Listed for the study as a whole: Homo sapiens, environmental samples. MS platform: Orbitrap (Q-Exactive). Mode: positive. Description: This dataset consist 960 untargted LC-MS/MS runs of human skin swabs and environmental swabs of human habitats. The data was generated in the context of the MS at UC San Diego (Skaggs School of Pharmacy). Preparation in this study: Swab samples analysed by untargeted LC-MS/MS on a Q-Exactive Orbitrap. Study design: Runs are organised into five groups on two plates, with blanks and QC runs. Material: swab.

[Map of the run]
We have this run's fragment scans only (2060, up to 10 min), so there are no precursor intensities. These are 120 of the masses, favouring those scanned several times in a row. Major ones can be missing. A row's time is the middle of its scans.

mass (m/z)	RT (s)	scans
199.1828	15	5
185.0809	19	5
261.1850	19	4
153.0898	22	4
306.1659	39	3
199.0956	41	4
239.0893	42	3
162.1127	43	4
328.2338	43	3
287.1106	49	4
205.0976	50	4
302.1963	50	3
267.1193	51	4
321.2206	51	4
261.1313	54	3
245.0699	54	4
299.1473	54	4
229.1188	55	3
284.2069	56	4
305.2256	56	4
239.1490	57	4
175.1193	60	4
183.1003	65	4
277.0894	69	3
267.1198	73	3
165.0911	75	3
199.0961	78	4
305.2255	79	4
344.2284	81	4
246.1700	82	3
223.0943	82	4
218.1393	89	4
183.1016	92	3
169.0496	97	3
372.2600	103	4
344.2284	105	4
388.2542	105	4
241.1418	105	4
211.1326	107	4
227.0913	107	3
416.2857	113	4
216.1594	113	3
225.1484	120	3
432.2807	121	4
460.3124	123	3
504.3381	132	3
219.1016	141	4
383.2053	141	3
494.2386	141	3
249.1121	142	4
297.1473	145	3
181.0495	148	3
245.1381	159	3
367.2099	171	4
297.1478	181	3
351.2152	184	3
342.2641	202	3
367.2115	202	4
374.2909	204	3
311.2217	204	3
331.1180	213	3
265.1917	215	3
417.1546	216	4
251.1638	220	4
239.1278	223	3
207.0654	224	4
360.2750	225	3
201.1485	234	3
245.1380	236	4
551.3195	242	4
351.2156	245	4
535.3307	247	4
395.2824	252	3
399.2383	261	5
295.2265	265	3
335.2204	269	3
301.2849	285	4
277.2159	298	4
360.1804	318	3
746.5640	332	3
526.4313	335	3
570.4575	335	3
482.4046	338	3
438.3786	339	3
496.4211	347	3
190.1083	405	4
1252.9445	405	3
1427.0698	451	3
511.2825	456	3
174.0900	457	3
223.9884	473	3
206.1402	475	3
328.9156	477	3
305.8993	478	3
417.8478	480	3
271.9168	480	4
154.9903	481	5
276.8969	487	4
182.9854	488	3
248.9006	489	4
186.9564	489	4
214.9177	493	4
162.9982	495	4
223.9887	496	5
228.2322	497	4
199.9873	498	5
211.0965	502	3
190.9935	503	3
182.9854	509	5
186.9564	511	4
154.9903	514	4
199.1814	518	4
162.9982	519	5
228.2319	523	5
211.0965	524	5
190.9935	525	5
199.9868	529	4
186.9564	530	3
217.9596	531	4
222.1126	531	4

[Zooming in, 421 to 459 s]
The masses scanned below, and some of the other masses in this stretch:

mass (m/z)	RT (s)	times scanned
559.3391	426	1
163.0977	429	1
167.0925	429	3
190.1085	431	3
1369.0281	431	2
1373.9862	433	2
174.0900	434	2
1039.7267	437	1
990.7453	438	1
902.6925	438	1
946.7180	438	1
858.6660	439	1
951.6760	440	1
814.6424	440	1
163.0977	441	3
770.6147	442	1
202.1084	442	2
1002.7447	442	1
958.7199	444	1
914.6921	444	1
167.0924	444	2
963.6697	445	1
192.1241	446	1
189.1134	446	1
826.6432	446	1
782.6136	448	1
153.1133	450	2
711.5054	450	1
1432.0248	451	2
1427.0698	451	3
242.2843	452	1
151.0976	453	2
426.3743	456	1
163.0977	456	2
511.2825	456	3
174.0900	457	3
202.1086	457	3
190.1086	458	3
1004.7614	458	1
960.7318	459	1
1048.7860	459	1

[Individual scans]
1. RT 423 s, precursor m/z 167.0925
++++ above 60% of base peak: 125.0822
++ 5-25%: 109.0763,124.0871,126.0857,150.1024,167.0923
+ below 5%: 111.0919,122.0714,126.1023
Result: Ion formula C7H11N4O+; adduct and structure open. Estimated probability 0.98. Class: Organonitrogen compounds.
Fragment ions: 109.0763 = C6H9N2+ (loss of CH2N2O); 124.0871 = C6H10N3+ (loss of HNCO); 125.0822 = C5H9N4+ (loss of C2H2O); 167.0923 = C7H11N4O+ (precursor)

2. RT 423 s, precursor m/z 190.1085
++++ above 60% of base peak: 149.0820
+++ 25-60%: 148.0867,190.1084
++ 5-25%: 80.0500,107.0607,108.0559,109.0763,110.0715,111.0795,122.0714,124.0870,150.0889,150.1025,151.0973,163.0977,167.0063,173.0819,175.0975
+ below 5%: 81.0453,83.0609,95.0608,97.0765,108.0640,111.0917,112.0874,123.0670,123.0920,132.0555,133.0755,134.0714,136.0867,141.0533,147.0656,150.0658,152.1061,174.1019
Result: Ion formula C9H12N5+; adduct and structure open. Estimated probability 0.97.
Fragment ions: 80.0500 = C5H6N+; 81.0453 = C4H5N2+; 83.0609 = C4H7N2+; 107.0607 = C6H7N2+ (loss of C3H5N3); 108.0559 = C5H6N3+ (loss of C4H6N2); 109.0763 = C6H9N2+ (loss of C3H3N3); 110.0715 = C5H8N3+ (loss of C4H4N2); 112.0874 = C5H10N3+ (loss of C4H2N2); 122.0714 = C6H8N3+ (loss of C3H4N2); 124.0870 = C6H10N3+ (loss of C3H2N2); 136.0867 = C7H10N3+ (loss of C2H2N2); 148.0867 = C8H10N3+ (loss of CH2N2); 149.0820 = C7H9N4+ (loss of C2H3N); 150.1025 = C8H12N3+ (loss of CN2); 151.0973 = C7H11N4+ (loss of C2HN); 163.0977 = C8H11N4+ (loss of HCN); 173.0819 = C9H9N4+ (loss of NH3); 190.1084 = C9H12N5+ (precursor)

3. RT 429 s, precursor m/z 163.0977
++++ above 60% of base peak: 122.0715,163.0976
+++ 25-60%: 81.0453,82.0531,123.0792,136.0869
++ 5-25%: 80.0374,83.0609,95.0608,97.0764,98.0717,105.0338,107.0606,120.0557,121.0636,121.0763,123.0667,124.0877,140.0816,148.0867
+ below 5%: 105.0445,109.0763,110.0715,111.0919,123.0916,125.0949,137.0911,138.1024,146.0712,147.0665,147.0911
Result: Ion formula C8H11N4+; adduct and structure open. Estimated probability 1.00.
Fragment ions: 81.0453 = C4H5N2+ (loss of C4H6N2); 83.0609 = C4H7N2+ (loss of C4H4N2); 95.0608 = C5H7N2+ (loss of C3H4N2); 97.0764 = C5H9N2+ (loss of C3H2N2); 98.0717 = C4H8N3+ (loss of C4H3N); 107.0606 = C6H7N2+ (loss of C2H4N2); 120.0557 = C6H6N3+ (loss of C2H5N); 121.0763 = C7H9N2+ (loss of CH2N2); 122.0715 = C6H8N3+ (loss of C2H3N); 124.0877 = C6H10N3+ (loss of C2HN); 136.0869 = C7H10N3+ (loss of HCN); 146.0712 = C8H8N3+ (loss of NH3); 163.0976 = C8H11N4+ (precursor)

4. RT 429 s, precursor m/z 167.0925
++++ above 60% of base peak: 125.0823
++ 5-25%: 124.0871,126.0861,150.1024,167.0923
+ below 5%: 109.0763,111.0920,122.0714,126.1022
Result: Ion formula C7H11N4O+; adduct and structure open. Estimated probability 0.98. Class: Organonitrogen compounds.
Fragment ions: 109.0763 = C6H9N2+ (loss of CH2N2O); 124.0871 = C6H10N3+ (loss of HNCO); 125.0823 = C5H9N4+ (loss of C2H2O); 167.0923 = C7H11N4O+ (precursor)

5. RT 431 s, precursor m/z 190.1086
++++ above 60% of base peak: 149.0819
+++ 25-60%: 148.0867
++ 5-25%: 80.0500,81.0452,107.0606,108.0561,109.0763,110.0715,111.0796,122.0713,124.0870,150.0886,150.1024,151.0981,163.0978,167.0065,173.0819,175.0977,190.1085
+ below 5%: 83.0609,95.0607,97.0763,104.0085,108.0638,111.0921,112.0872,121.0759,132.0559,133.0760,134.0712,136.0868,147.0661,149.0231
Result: Ion formula C9H12N5+; adduct and structure open. Estimated probability 0.97.
Fragment ions: 80.0500 = C5H6N+; 81.0452 = C4H5N2+; 83.0609 = C4H7N2+; 95.0607 = C5H7N2+ (loss of C4H5N3); 107.0606 = C6H7N2+ (loss of C3H5N3); 108.0561 = C5H6N3+ (loss of C4H6N2); 109.0763 = C6H9N2+ (loss of C3H3N3); 110.0715 = C5H8N3+ (loss of C4H4N2); 122.0713 = C6H8N3+ (loss of C3H4N2); 124.0870 = C6H10N3+ (loss of C3H2N2); 134.0712 = C7H8N3+ (loss of C2H4N2); 148.0867 = C8H10N3+ (loss of CH2N2); 149.0819 = C7H9N4+ (loss of C2H3N); 150.1024 = C8H12N3+ (loss of CN2); 151.0981 = C7H11N4+ (loss of C2HN); 163.0978 = C8H11N4+ (loss of HCN); 173.0819 = C9H9N4+ (loss of NH3); 190.1085 = C9H12N5+ (precursor)

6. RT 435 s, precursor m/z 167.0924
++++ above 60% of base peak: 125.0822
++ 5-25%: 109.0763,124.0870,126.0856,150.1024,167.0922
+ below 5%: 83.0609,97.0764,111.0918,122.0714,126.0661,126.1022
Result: Likely formula C7H10N4O ([M+H]+, ion C7H11N4O+). Estimated probability 0.95. Class: Organonitrogen compounds.
Possible structures for C7H10N4O [M+H]+ (probability): CC(=O)Nc1nc(C)nc(C)n1 (in silico): 0.06; CC(=O)Nc1nnc(C)c(C)n1 (in silico): 0.05; N-[6-(methylamino)pyrimidin-4-yl]acetamide, CNc1cc(NC(C)=O)ncn1: 0.04; other: 0.85
Fragment ions: 109.0763 = C6H9N2+ (loss of CH2N2O); 124.0870 = C6H10N3+ (loss of HNCO); 125.0822 = C5H9N4+ (loss of C2H2O); 167.0922 = C7H11N4O+ (precursor)

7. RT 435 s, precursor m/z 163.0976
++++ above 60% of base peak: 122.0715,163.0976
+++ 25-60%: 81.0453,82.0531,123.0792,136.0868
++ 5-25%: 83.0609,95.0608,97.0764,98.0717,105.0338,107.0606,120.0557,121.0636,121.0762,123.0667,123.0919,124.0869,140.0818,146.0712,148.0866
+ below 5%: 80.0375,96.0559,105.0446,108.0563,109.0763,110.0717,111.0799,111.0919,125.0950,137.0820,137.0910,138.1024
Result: Ion formula C8H11N4+; adduct and structure open. Estimated probability 1.00.
Fragment ions: 81.0453 = C4H5N2+ (loss of C4H6N2); 83.0609 = C4H7N2+ (loss of C4H4N2); 95.0608 = C5H7N2+ (loss of C3H4N2); 97.0764 = C5H9N2+ (loss of C3H2N2); 98.0717 = C4H8N3+ (loss of C4H3N); 107.0606 = C6H7N2+ (loss of C2H4N2); 120.0557 = C6H6N3+ (loss of C2H5N); 121.0762 = C7H9N2+ (loss of CH2N2); 122.0715 = C6H8N3+ (loss of C2H3N); 124.0869 = C6H10N3+ (loss of C2HN); 136.0868 = C7H10N3+ (loss of HCN); 146.0712 = C8H8N3+ (loss of NH3); 163.0976 = C8H11N4+ (precursor)

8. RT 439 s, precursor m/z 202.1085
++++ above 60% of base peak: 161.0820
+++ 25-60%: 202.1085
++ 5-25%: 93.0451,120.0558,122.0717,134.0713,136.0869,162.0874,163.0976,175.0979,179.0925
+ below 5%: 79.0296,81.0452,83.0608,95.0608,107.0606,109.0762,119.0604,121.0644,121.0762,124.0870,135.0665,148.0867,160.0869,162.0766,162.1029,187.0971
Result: Ion formula C10H12N5+; adduct and structure open. Estimated probability 0.99.
Fragment ions: 79.0296 = C4H3N2+; 93.0451 = C5H5N2+; 120.0558 = C6H6N3+ (loss of C4H6N2); 122.0717 = C6H8N3+ (loss of C4H4N2); 134.0713 = C7H8N3+ (loss of C3H4N2); 135.0665 = C6H7N4+ (loss of C4H5N); 136.0869 = C7H10N3+ (loss of C3H2N2); 161.0820 = C8H9N4+ (loss of C2H3N); 163.0976 = C8H11N4+ (loss of C2HN); 175.0979 = C9H11N4+ (loss of HCN); 202.1085 = C10H12N5+ (precursor)

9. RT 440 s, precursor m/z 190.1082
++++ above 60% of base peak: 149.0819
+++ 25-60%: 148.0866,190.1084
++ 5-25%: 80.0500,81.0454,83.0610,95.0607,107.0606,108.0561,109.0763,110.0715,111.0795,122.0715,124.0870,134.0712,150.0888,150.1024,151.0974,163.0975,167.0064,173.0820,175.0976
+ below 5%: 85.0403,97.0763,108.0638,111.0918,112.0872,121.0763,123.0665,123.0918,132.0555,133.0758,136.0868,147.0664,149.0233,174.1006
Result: Ion formula C9H12N5+; adduct and structure open. Estimated probability 0.97.
Fragment ions: 80.0500 = C5H6N+; 81.0454 = C4H5N2+; 83.0610 = C4H7N2+; 95.0607 = C5H7N2+ (loss of C4H5N3); 107.0606 = C6H7N2+ (loss of C3H5N3); 108.0561 = C5H6N3+ (loss of C4H6N2); 109.0763 = C6H9N2+ (loss of C3H3N3); 110.0715 = C5H8N3+ (loss of C4H4N2); 122.0715 = C6H8N3+ (loss of C3H4N2); 124.0870 = C6H10N3+ (loss of C3H2N2); 133.0758 = C8H9N2+ (loss of CH3N3); 134.0712 = C7H8N3+ (loss of C2H4N2); 136.0868 = C7H10N3+ (loss of C2H2N2); 148.0866 = C8H10N3+ (loss of CH2N2); 149.0819 = C7H9N4+ (loss of C2H3N); 150.1024 = C8H12N3+ (loss of CN2); 151.0974 = C7H11N4+ (loss of C2HN); 163.0975 = C8H11N4+ (loss of HCN); 173.0820 = C9H9N4+ (loss of NH3); 190.1084 = C9H12N5+ (precursor)

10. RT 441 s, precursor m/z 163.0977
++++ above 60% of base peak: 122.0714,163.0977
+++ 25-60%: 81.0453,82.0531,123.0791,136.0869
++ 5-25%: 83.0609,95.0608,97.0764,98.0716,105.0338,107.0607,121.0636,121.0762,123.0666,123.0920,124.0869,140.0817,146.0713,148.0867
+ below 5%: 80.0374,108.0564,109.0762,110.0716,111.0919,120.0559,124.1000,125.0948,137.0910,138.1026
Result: Ion formula C8H11N4+; adduct and structure open. Estimated probability 1.00.
Fragment ions: 81.0453 = C4H5N2+ (loss of C4H6N2); 83.0609 = C4H7N2+ (loss of C4H4N2); 95.0608 = C5H7N2+ (loss of C3H4N2); 97.0764 = C5H9N2+ (loss of C3H2N2); 98.0716 = C4H8N3+ (loss of C4H3N); 107.0607 = C6H7N2+ (loss of C2H4N2); 109.0762 = C6H9N2+ (loss of C2H2N2); 110.0716 = C5H8N3+ (loss of C3H3N); 120.0559 = C6H6N3+ (loss of C2H5N); 121.0762 = C7H9N2+ (loss of CH2N2); 122.0714 = C6H8N3+ (loss of C2H3N); 124.0869 = C6H10N3+ (loss of C2HN); 136.0869 = C7H10N3+ (loss of HCN); 146.0713 = C8H8N3+ (loss of NH3); 163.0977 = C8H11N4+ (precursor)

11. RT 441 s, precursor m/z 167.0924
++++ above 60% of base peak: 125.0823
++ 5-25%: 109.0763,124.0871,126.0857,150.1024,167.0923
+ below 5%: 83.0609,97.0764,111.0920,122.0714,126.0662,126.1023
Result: Likely formula C7H10N4O ([M+H]+, ion C7H11N4O+). Estimated probability 0.95.
Possible structures for C7H10N4O [M+H]+ (probability): CC(=O)Nc1nc(C)nc(C)n1 (in silico): 0.06; CC(=O)Nc1nnc(C)c(C)n1 (in silico): 0.05; N-[6-(methylamino)pyrimidin-4-yl]acetamide, CNc1cc(NC(C)=O)ncn1: 0.04; other: 0.85
Fragment ions: 109.0763 = C6H9N2+ (loss of CH2N2O); 124.0871 = C6H10N3+ (loss of HNCO); 125.0823 = C5H9N4+ (loss of C2H2O); 167.0923 = C7H11N4O+ (precursor)

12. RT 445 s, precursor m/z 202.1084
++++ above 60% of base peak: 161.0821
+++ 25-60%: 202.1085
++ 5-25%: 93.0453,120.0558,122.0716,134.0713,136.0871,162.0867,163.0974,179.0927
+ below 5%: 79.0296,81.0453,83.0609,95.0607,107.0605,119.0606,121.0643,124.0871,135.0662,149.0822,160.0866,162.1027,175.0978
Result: Ion formula C10H12N5+; adduct and structure open. Estimated probability 0.99.
Fragment ions: 79.0296 = C4H3N2+; 93.0453 = C5H5N2+; 120.0558 = C6H6N3+ (loss of C4H6N2); 122.0716 = C6H8N3+ (loss of C4H4N2); 134.0713 = C7H8N3+ (loss of C3H4N2); 135.0662 = C6H7N4+ (loss of C4H5N); 136.0871 = C7H10N3+ (loss of C3H2N2); 161.0821 = C8H9N4+ (loss of C2H3N); 163.0974 = C8H11N4+ (loss of C2HN); 175.0978 = C9H11N4+ (loss of HCN); 202.1085 = C10H12N5+ (precursor)

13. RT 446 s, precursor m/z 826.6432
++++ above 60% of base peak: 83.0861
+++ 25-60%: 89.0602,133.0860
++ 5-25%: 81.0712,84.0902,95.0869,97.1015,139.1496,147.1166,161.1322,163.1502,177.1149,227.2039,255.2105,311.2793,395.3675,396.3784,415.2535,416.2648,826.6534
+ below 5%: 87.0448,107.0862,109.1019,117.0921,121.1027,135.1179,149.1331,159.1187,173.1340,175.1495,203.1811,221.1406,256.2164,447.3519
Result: Low-mass fragments fit 161.1322 C12H17+, 147.1166 C11H15+, 133.0860 C6H13O3+, 97.1015 C7H13+, 89.0602 C4H9O2+, 83.0861 C6H11+. No confident formula. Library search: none.

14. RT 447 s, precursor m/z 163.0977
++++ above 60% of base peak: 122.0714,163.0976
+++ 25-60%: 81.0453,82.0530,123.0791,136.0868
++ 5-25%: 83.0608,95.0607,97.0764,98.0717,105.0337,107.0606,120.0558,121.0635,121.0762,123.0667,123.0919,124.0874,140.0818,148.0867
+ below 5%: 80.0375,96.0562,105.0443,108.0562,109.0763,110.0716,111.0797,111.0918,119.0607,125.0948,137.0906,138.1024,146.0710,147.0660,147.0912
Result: Ion formula C8H11N4+; adduct and structure open. Estimated probability 1.00.
Fragment ions: 81.0453 = C4H5N2+ (loss of C4H6N2); 83.0608 = C4H7N2+ (loss of C4H4N2); 95.0607 = C5H7N2+ (loss of C3H4N2); 97.0764 = C5H9N2+ (loss of C3H2N2); 98.0717 = C4H8N3+ (loss of C4H3N); 107.0606 = C6H7N2+ (loss of C2H4N2); 109.0763 = C6H9N2+ (loss of C2H2N2); 110.0716 = C5H8N3+ (loss of C3H3N); 120.0558 = C6H6N3+ (loss of C2H5N); 121.0762 = C7H9N2+ (loss of CH2N2); 122.0714 = C6H8N3+ (loss of C2H3N); 124.0874 = C6H10N3+ (loss of C2HN); 136.0868 = C7H10N3+ (loss of HCN); 146.0710 = C8H8N3+ (loss of NH3); 163.0976 = C8H11N4+ (precursor)

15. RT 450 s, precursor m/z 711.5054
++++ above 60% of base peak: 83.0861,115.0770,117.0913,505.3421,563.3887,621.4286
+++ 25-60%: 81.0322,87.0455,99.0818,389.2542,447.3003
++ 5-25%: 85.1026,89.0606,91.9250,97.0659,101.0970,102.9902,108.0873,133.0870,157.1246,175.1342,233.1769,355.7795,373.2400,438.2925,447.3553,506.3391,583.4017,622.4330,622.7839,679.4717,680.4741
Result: Low-mass fragments fit 117.0913 C6H13O2+, 83.0861 C6H11+. No confident formula. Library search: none.

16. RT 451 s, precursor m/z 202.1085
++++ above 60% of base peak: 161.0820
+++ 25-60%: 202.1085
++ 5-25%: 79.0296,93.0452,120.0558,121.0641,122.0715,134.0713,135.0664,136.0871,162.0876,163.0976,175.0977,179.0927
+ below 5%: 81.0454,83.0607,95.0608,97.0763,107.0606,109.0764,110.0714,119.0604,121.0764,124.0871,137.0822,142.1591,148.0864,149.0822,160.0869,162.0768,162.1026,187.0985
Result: Ion formula C10H12N5+; adduct and structure open. Estimated probability 0.99.
Fragment ions: 79.0296 = C4H3N2+; 93.0452 = C5H5N2+; 95.0608 = C5H7N2+; 120.0558 = C6H6N3+ (loss of C4H6N2); 122.0715 = C6H8N3+ (loss of C4H4N2); 134.0713 = C7H8N3+ (loss of C3H4N2); 135.0664 = C6H7N4+ (loss of C4H5N); 136.0871 = C7H10N3+ (loss of C3H2N2); 161.0820 = C8H9N4+ (loss of C2H3N); 163.0976 = C8H11N4+ (loss of C2HN); 175.0977 = C9H11N4+ (loss of HCN); 202.1085 = C10H12N5+ (precursor)

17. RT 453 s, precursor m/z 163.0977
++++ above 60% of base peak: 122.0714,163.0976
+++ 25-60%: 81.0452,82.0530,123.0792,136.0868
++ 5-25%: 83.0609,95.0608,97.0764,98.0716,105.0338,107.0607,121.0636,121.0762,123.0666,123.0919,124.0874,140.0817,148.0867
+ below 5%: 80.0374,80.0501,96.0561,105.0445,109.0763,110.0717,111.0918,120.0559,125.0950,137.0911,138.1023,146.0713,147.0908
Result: Ion formula C8H11N4+; adduct and structure open. Estimated probability 1.00.
Fragment ions: 81.0452 = C4H5N2+ (loss of C4H6N2); 83.0609 = C4H7N2+ (loss of C4H4N2); 95.0608 = C5H7N2+ (loss of C3H4N2); 97.0764 = C5H9N2+ (loss of C3H2N2); 98.0716 = C4H8N3+ (loss of C4H3N); 107.0607 = C6H7N2+ (loss of C2H4N2); 109.0763 = C6H9N2+ (loss of C2H2N2); 120.0559 = C6H6N3+ (loss of C2H5N); 121.0762 = C7H9N2+ (loss of CH2N2); 122.0714 = C6H8N3+ (loss of C2H3N); 124.0874 = C6H10N3+ (loss of C2HN); 136.0868 = C7H10N3+ (loss of HCN); 163.0976 = C8H11N4+ (precursor)

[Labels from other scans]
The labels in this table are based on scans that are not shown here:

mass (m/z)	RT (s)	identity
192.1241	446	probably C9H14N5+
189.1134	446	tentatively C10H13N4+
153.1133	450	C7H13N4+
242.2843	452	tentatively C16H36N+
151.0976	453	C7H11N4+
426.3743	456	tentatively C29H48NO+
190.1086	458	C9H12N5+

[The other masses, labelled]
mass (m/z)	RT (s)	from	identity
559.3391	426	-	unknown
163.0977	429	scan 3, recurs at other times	C8H11N4+ (perhaps background, or a peak's tail)
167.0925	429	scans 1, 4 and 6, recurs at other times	probably C7H10N4O [M+H]+ (perhaps background, or a peak's tail)
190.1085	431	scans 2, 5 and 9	C9H12N5+
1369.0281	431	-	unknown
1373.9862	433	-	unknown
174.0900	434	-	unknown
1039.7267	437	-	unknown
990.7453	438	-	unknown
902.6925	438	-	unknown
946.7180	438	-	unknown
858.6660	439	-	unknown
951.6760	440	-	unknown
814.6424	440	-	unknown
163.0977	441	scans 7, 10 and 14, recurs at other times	C8H11N4+ (perhaps background, or a peak's tail)
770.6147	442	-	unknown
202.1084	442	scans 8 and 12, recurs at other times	C10H12N5+ (perhaps background, or a peak's tail)
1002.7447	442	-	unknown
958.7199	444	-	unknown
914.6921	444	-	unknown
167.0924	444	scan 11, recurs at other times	probably C7H10N4O [M+H]+ (perhaps background, or a peak's tail)
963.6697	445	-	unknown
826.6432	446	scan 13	unknown
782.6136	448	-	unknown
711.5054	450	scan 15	unknown
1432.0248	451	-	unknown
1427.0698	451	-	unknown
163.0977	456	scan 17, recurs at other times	C8H11N4+ (perhaps background, or a peak's tail)
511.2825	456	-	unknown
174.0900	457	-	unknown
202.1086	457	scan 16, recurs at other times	C10H12N5+ (perhaps background, or a peak's tail)
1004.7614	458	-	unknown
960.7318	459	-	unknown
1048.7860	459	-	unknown